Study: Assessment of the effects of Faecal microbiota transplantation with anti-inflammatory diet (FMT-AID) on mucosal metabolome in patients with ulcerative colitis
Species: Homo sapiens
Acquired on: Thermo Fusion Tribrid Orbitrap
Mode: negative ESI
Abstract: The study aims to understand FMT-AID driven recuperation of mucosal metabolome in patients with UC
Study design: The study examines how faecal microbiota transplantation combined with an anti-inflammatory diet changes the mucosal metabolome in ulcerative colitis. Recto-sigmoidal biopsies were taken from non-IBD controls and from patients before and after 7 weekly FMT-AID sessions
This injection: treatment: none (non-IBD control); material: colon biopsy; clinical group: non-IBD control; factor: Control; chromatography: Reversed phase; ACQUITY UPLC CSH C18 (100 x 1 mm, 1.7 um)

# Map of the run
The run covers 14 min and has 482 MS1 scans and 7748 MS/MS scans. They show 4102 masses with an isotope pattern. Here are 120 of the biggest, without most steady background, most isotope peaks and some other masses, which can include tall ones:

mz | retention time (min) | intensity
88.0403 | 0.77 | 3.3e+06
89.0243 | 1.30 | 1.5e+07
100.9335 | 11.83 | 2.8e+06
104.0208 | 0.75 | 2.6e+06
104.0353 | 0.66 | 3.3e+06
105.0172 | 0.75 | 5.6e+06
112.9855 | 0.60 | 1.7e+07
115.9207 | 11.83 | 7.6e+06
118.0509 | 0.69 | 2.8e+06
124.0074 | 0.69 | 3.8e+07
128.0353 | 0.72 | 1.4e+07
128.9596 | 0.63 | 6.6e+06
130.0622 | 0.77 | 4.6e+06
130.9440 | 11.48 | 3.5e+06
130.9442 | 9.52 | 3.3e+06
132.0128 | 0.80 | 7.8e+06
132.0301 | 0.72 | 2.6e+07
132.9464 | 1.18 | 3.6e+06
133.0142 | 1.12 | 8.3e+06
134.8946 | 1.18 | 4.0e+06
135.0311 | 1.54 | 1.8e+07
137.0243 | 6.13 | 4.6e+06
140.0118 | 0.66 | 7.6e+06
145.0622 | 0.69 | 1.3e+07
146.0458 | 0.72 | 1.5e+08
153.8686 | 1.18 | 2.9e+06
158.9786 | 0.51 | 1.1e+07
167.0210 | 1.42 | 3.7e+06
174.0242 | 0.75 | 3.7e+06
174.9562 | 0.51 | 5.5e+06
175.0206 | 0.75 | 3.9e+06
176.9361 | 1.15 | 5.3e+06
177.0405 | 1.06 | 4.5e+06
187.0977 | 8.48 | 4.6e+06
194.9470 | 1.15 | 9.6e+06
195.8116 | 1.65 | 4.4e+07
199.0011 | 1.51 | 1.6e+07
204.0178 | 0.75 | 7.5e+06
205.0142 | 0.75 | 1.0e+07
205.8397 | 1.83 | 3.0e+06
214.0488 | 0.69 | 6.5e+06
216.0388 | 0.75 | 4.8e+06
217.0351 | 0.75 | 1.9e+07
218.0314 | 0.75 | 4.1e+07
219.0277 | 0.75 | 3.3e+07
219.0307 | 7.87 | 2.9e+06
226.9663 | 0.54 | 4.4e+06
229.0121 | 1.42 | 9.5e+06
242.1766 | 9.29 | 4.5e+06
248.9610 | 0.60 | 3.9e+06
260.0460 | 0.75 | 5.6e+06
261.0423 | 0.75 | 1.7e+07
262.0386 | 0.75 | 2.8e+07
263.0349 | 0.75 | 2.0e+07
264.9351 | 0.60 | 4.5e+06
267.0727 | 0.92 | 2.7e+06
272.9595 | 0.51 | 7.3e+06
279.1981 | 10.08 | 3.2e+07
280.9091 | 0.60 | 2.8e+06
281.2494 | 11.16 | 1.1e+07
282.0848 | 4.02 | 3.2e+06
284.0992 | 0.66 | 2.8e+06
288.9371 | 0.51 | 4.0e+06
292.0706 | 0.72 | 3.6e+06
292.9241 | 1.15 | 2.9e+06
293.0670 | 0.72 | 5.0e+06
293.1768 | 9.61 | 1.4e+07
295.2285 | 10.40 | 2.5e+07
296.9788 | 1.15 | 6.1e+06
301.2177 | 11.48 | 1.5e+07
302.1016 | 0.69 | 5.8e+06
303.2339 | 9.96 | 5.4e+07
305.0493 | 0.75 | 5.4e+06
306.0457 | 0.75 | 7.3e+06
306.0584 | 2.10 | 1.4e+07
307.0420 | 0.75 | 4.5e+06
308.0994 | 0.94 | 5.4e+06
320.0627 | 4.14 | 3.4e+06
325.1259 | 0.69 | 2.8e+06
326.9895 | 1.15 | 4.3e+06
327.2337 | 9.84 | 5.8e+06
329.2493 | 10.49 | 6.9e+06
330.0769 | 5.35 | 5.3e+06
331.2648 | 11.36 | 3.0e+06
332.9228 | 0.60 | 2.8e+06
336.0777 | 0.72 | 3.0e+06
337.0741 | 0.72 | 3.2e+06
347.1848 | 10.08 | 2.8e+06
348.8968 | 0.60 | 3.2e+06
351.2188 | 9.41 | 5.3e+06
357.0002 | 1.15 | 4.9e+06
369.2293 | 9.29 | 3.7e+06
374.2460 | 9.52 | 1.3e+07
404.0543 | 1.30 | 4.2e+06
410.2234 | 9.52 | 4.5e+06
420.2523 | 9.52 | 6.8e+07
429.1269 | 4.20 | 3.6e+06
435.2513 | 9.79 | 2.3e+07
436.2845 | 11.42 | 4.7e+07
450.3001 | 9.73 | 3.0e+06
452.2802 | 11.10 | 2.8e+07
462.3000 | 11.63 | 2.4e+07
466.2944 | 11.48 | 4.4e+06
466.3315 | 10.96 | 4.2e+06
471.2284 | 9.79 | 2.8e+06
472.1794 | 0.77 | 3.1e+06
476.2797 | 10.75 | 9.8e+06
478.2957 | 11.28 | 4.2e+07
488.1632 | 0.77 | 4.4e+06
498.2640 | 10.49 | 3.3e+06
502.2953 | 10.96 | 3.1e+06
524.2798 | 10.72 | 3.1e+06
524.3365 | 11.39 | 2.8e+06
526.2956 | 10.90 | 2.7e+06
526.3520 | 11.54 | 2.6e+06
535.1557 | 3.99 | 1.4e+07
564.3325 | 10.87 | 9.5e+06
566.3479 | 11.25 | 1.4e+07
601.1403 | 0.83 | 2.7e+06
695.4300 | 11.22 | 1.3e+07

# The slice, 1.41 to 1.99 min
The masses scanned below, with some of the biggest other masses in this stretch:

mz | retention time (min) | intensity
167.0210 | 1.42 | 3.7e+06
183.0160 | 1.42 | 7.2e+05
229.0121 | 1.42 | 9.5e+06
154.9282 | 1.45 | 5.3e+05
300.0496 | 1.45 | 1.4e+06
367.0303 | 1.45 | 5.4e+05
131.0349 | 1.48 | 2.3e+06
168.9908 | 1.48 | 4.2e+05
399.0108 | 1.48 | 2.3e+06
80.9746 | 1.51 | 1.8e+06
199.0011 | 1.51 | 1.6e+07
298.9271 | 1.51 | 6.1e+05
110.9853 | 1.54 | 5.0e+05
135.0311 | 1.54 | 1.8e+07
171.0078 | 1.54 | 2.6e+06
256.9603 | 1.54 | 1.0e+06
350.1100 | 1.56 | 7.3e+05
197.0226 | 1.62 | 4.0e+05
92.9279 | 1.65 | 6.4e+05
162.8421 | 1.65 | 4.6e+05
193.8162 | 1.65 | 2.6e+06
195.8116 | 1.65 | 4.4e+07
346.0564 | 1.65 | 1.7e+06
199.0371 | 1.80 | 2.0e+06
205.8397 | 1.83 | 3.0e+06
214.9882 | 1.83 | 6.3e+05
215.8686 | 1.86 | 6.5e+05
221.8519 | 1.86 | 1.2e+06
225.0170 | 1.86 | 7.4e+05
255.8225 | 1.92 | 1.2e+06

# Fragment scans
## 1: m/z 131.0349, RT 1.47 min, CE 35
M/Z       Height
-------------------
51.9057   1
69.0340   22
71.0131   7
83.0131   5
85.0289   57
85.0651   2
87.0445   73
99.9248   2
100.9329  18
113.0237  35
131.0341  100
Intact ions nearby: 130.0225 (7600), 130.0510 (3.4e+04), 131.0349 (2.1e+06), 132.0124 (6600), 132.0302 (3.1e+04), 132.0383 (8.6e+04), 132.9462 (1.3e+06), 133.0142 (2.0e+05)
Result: Composition C5H7O4-; not identified further. Estimated probability 1.00.
Peak formulas, by exact mass:
  69.0340: C4H5O-
  71.0131: C3H3O2-
  83.0131: C4H3O2-
  85.0289: C4H5O2-
  87.0445: C4H7O2-
  113.0237: C5H5O3-
  131.0341: C5H7O4- precursor

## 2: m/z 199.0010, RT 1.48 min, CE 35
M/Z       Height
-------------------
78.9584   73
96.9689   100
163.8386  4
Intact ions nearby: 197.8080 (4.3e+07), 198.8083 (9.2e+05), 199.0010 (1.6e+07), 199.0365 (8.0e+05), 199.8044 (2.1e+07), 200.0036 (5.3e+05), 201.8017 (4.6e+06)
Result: C4H8O7P-; most likely C4H9O7P as [M-H]-. No structure assigned. Estimated probability 0.99.
Chance of each structure for C4H9O7P [M-H]-:
  Erythrose 4-phosphate, O=CC(O)C(O)COP(=O)(O)O, p=0.41
  none of these, p=0.59
Peak formulas, by exact mass:
  78.9584: O3P-
  96.9689: H2O4P-

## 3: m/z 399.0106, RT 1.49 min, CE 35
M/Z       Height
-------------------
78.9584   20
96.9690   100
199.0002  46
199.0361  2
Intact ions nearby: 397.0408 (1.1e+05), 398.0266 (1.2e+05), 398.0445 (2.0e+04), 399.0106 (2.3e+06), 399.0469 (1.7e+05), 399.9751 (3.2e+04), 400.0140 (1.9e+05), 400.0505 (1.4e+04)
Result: Comes out with scan 2, and together they fit one molecule, C4H9O7P, as [M-H]- there and [2M-H]- here. The ion is then C8H17O14P2-.
Peak formulas, by exact mass:
  78.9584: O3P-
  96.9690: H2O4P-
  199.0002: C4H8O7P-

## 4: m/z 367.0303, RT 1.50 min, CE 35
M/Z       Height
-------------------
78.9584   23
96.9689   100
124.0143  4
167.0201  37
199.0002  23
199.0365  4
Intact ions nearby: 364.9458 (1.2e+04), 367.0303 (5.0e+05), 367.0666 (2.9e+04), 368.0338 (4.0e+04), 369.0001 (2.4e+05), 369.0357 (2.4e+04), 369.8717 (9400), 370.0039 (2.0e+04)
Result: Tentative composition C8H17NO11PS-. What was isolated is the M+1 isotope of that ion. Estimated probability 0.84.

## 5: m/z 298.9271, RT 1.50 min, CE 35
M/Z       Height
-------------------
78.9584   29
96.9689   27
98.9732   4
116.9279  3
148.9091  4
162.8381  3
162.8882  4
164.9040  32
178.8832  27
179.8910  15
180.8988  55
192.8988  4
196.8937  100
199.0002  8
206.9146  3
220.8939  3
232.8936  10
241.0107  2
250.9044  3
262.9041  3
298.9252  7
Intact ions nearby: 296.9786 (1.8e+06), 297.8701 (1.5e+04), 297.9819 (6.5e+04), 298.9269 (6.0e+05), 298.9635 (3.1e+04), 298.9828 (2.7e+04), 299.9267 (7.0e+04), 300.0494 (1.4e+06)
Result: Reads as inorganic or metal-containing ion. Estimated probability 0.80.

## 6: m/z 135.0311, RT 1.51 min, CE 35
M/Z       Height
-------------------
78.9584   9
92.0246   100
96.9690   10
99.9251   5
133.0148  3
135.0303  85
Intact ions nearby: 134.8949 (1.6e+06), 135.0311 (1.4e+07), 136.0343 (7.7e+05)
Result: Composition C5H3N4O-; not identified further. Estimated probability 0.92.
Peak formulas, by exact mass:
  92.0246: C4H2N3-
  135.0303: C5H3N4O- precursor

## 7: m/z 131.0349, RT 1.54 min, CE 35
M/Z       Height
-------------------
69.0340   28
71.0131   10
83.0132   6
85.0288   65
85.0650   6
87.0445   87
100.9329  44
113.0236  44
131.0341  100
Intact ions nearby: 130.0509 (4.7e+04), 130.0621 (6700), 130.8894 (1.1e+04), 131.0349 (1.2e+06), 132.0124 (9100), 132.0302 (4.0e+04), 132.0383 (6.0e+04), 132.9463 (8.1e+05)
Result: Composition C5H7O4-; not identified further. Estimated probability 1.00. Likely class: Fatty Acyls.
Peak formulas, by exact mass:
  69.0340: C4H5O-
  71.0131: C3H3O2-
  83.0132: C4H3O2-
  85.0288: C4H5O2-
  87.0445: C4H7O2-
  113.0236: C5H5O3-
  131.0341: C5H7O4- precursor

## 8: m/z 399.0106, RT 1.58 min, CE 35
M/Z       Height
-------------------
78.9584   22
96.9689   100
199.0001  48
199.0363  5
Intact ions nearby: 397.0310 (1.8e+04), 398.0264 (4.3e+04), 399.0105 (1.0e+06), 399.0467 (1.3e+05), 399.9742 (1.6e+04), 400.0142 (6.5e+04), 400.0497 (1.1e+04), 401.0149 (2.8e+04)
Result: Elutes with scan 2, and together they fit one molecule, C4H9O7P, as [M-H]- there and [2M-H]- here. The ion is then C8H17O14P2-.
Peak formulas, by exact mass:
  78.9584: O3P-
  96.9689: H2O4P-
  199.0001: C4H8O7P-
  199.0363: C5H12O6P-

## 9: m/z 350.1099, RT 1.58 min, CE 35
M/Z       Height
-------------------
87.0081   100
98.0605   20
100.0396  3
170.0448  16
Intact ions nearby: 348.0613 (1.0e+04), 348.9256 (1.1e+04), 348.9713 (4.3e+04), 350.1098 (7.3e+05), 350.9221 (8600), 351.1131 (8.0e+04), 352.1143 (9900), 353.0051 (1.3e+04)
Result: C13H20NO10-; most likely C13H21NO10 as [M-H]-. No structure assigned. Estimated probability 0.96. Likely class: Organooxygen compounds.
Chance of each structure for C13H21NO10 [M-H]-:
  N-Acetyl-9-O-acetylneuraminic acid, CC(=O)NC1C(O)CC(O)(C(=O)O)OC1C(O)C(O)COC(C)=O, p=0.47
  7-O-Acetyl-N-acetylneuraminic acid, CC(=O)NC1C(O)CC(O)(C(=O)O)OC1C(OC(C)=O)C(O)CO, p=0.10
  CC(=O)NC(C(O)CC(=O)C(=O)O)C(O)C(O)C(O)COC(C)=O, p=0.05
  CC(=O)NC1C(O)CC(O)(C(=O)O)OC1C(O)C(CO)OC(C)=O, p=0.04
  CC(=O)NC1C(OC(C)=O)CC(O)(C(=O)O)OC1C(O)C(O)CO, p=0.03
  none of these, p=0.31
Peak formulas, by exact mass:
  87.0081: C3H3O3-
  98.0605: C5H8NO-
  170.0448: C7H8NO4-

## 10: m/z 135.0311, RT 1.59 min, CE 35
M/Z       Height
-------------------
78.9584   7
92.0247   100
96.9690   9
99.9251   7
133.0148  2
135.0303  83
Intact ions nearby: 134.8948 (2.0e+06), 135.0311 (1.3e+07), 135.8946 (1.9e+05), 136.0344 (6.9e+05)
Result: Composition C5H3N4O-; not identified further. Estimated probability 0.92.
Peak formulas, by exact mass:
  92.0247: C4H2N3-
  135.0303: C5H3N4O- precursor

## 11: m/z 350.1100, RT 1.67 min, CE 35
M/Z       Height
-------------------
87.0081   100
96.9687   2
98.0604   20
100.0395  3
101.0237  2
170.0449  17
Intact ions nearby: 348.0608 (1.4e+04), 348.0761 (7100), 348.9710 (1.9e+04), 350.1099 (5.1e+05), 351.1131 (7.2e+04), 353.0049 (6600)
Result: C13H20NO10-; most likely C13H21NO10 as [M-H]-. No structure assigned. Estimated probability 0.96.
Chance of each structure for C13H21NO10 [M-H]-:
  N-Acetyl-9-O-acetylneuraminic acid, CC(=O)NC1C(O)CC(O)(C(=O)O)OC1C(O)C(O)COC(C)=O, p=0.47
  7-O-Acetyl-N-acetylneuraminic acid, CC(=O)NC1C(O)CC(O)(C(=O)O)OC1C(OC(C)=O)C(O)CO, p=0.10
  CC(=O)NC(C(O)CC(=O)C(=O)O)C(O)C(O)C(O)COC(C)=O, p=0.05
  CC(=O)NC1C(O)CC(O)(C(=O)O)OC1C(O)C(CO)OC(C)=O, p=0.04
  CC(=O)NC1C(OC(C)=O)CC(O)(C(=O)O)OC1C(O)C(O)CO, p=0.03
  none of these, p=0.31
Peak formulas, by exact mass:
  87.0081: C3H3O3-
  98.0604: C5H8NO-
  170.0449: C7H8NO4-

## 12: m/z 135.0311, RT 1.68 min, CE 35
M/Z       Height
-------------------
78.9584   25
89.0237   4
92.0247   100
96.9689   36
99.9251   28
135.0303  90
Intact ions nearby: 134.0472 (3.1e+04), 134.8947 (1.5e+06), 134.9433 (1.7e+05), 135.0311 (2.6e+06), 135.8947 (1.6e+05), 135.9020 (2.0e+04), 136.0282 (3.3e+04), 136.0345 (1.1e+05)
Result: Composition C5H3N4O-; not identified further. Estimated probability 0.92.
Peak formulas, by exact mass:
  92.0247: C4H2N3-
  135.0303: C5H3N4O- precursor

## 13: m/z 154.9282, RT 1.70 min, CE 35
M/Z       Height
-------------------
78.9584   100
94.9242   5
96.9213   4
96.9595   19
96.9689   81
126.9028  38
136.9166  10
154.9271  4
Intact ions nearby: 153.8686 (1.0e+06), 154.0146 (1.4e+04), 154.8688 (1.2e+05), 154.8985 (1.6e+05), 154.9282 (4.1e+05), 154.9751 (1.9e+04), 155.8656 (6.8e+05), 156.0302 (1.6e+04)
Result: Reads as inorganic or metal-containing ion. Estimated probability 0.80.

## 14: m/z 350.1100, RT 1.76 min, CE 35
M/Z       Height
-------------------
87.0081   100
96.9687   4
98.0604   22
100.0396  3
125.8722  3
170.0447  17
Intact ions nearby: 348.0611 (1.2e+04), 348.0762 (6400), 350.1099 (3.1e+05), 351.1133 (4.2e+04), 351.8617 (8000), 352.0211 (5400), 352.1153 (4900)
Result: C13H20NO10-; most likely C13H21NO10 as [M-H]-. No structure assigned. Estimated probability 0.95. Likely class: Organooxygen compounds.
Chance of each structure for C13H21NO10 [M-H]-:
  N-Acetyl-9-O-acetylneuraminic acid, CC(=O)NC1C(O)CC(O)(C(=O)O)OC1C(O)C(O)COC(C)=O, p=0.47
  7-O-Acetyl-N-acetylneuraminic acid, CC(=O)NC1C(O)CC(O)(C(=O)O)OC1C(OC(C)=O)C(O)CO, p=0.10
  CC(=O)NC(C(O)CC(=O)C(=O)O)C(O)C(O)C(O)COC(C)=O, p=0.05
  CC(=O)NC1C(O)CC(O)(C(=O)O)OC1C(O)C(CO)OC(C)=O, p=0.04
  CC(=O)NC1C(OC(C)=O)CC(O)(C(=O)O)OC1C(O)C(O)CO, p=0.03
  none of these, p=0.31
Peak formulas, by exact mass:
  87.0081: C3H3O3-
  98.0604: C5H8NO-
  170.0447: C7H8NO4-

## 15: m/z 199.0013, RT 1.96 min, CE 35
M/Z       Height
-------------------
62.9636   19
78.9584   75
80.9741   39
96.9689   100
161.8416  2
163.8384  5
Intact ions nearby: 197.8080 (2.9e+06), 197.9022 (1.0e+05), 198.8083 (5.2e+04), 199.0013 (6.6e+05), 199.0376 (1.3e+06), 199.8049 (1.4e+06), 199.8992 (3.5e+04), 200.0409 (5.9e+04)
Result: Composition C4H8O7P-; not identified further. Estimated probability 0.99.
Chance of each structure for C4H9O7P [M-H]-:
  O=C(C(O)C(O)CO)P(=O)(O)O (in silico), p=0.15
  [(2S)-2,3-dihydroxypropoxy]carbonylphosphonic acid, O=C(OCC(O)CO)P(=O)(O)O, p=0.07
  Erythrose 4-phosphate, O=CC(O)C(O)COP(=O)(O)O, p=0.04
  none of these, p=0.74
Peak formulas, by exact mass:
  78.9584: O3P-
  80.9741: H2O3P-
  96.9689: H2O4P-

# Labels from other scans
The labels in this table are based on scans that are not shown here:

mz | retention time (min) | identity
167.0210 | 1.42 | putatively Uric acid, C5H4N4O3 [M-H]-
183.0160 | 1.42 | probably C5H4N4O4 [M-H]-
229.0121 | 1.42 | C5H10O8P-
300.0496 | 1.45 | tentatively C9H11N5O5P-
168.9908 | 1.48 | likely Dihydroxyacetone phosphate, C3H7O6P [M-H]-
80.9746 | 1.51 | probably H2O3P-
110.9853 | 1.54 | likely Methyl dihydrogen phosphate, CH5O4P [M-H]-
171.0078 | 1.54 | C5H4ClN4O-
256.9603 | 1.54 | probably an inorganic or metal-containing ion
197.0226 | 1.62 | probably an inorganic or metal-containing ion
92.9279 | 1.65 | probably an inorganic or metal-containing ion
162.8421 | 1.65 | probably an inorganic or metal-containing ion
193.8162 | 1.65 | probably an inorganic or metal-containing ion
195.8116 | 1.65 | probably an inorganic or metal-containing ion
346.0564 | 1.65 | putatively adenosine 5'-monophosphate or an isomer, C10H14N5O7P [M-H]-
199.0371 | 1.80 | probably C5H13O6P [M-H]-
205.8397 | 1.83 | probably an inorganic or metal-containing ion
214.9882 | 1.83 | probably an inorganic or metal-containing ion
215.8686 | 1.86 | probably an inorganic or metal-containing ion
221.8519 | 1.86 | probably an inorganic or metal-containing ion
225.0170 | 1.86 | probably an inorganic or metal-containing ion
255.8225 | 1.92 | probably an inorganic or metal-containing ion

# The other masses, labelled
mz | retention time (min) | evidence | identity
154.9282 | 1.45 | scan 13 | probably an inorganic or metal-containing ion
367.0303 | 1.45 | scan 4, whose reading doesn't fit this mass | no label
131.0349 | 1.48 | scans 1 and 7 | C5H7O4-
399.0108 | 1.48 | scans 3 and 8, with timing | probably [2M-H]- of the molecule that gives 199.0011 (C4H9O7P)
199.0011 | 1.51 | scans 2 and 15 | probably C4H9O7P [M-H]-
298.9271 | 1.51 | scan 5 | probably an inorganic or metal-containing ion
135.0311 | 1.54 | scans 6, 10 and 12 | C5H3N4O-
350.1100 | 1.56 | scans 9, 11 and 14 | probably C13H21NO10 [M-H]-

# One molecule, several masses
- At 1.51 min, 2 masses probably come from one molecule, C4H9O7P: 199.0011 [M-H]- and 399.0108 [2M-H]-.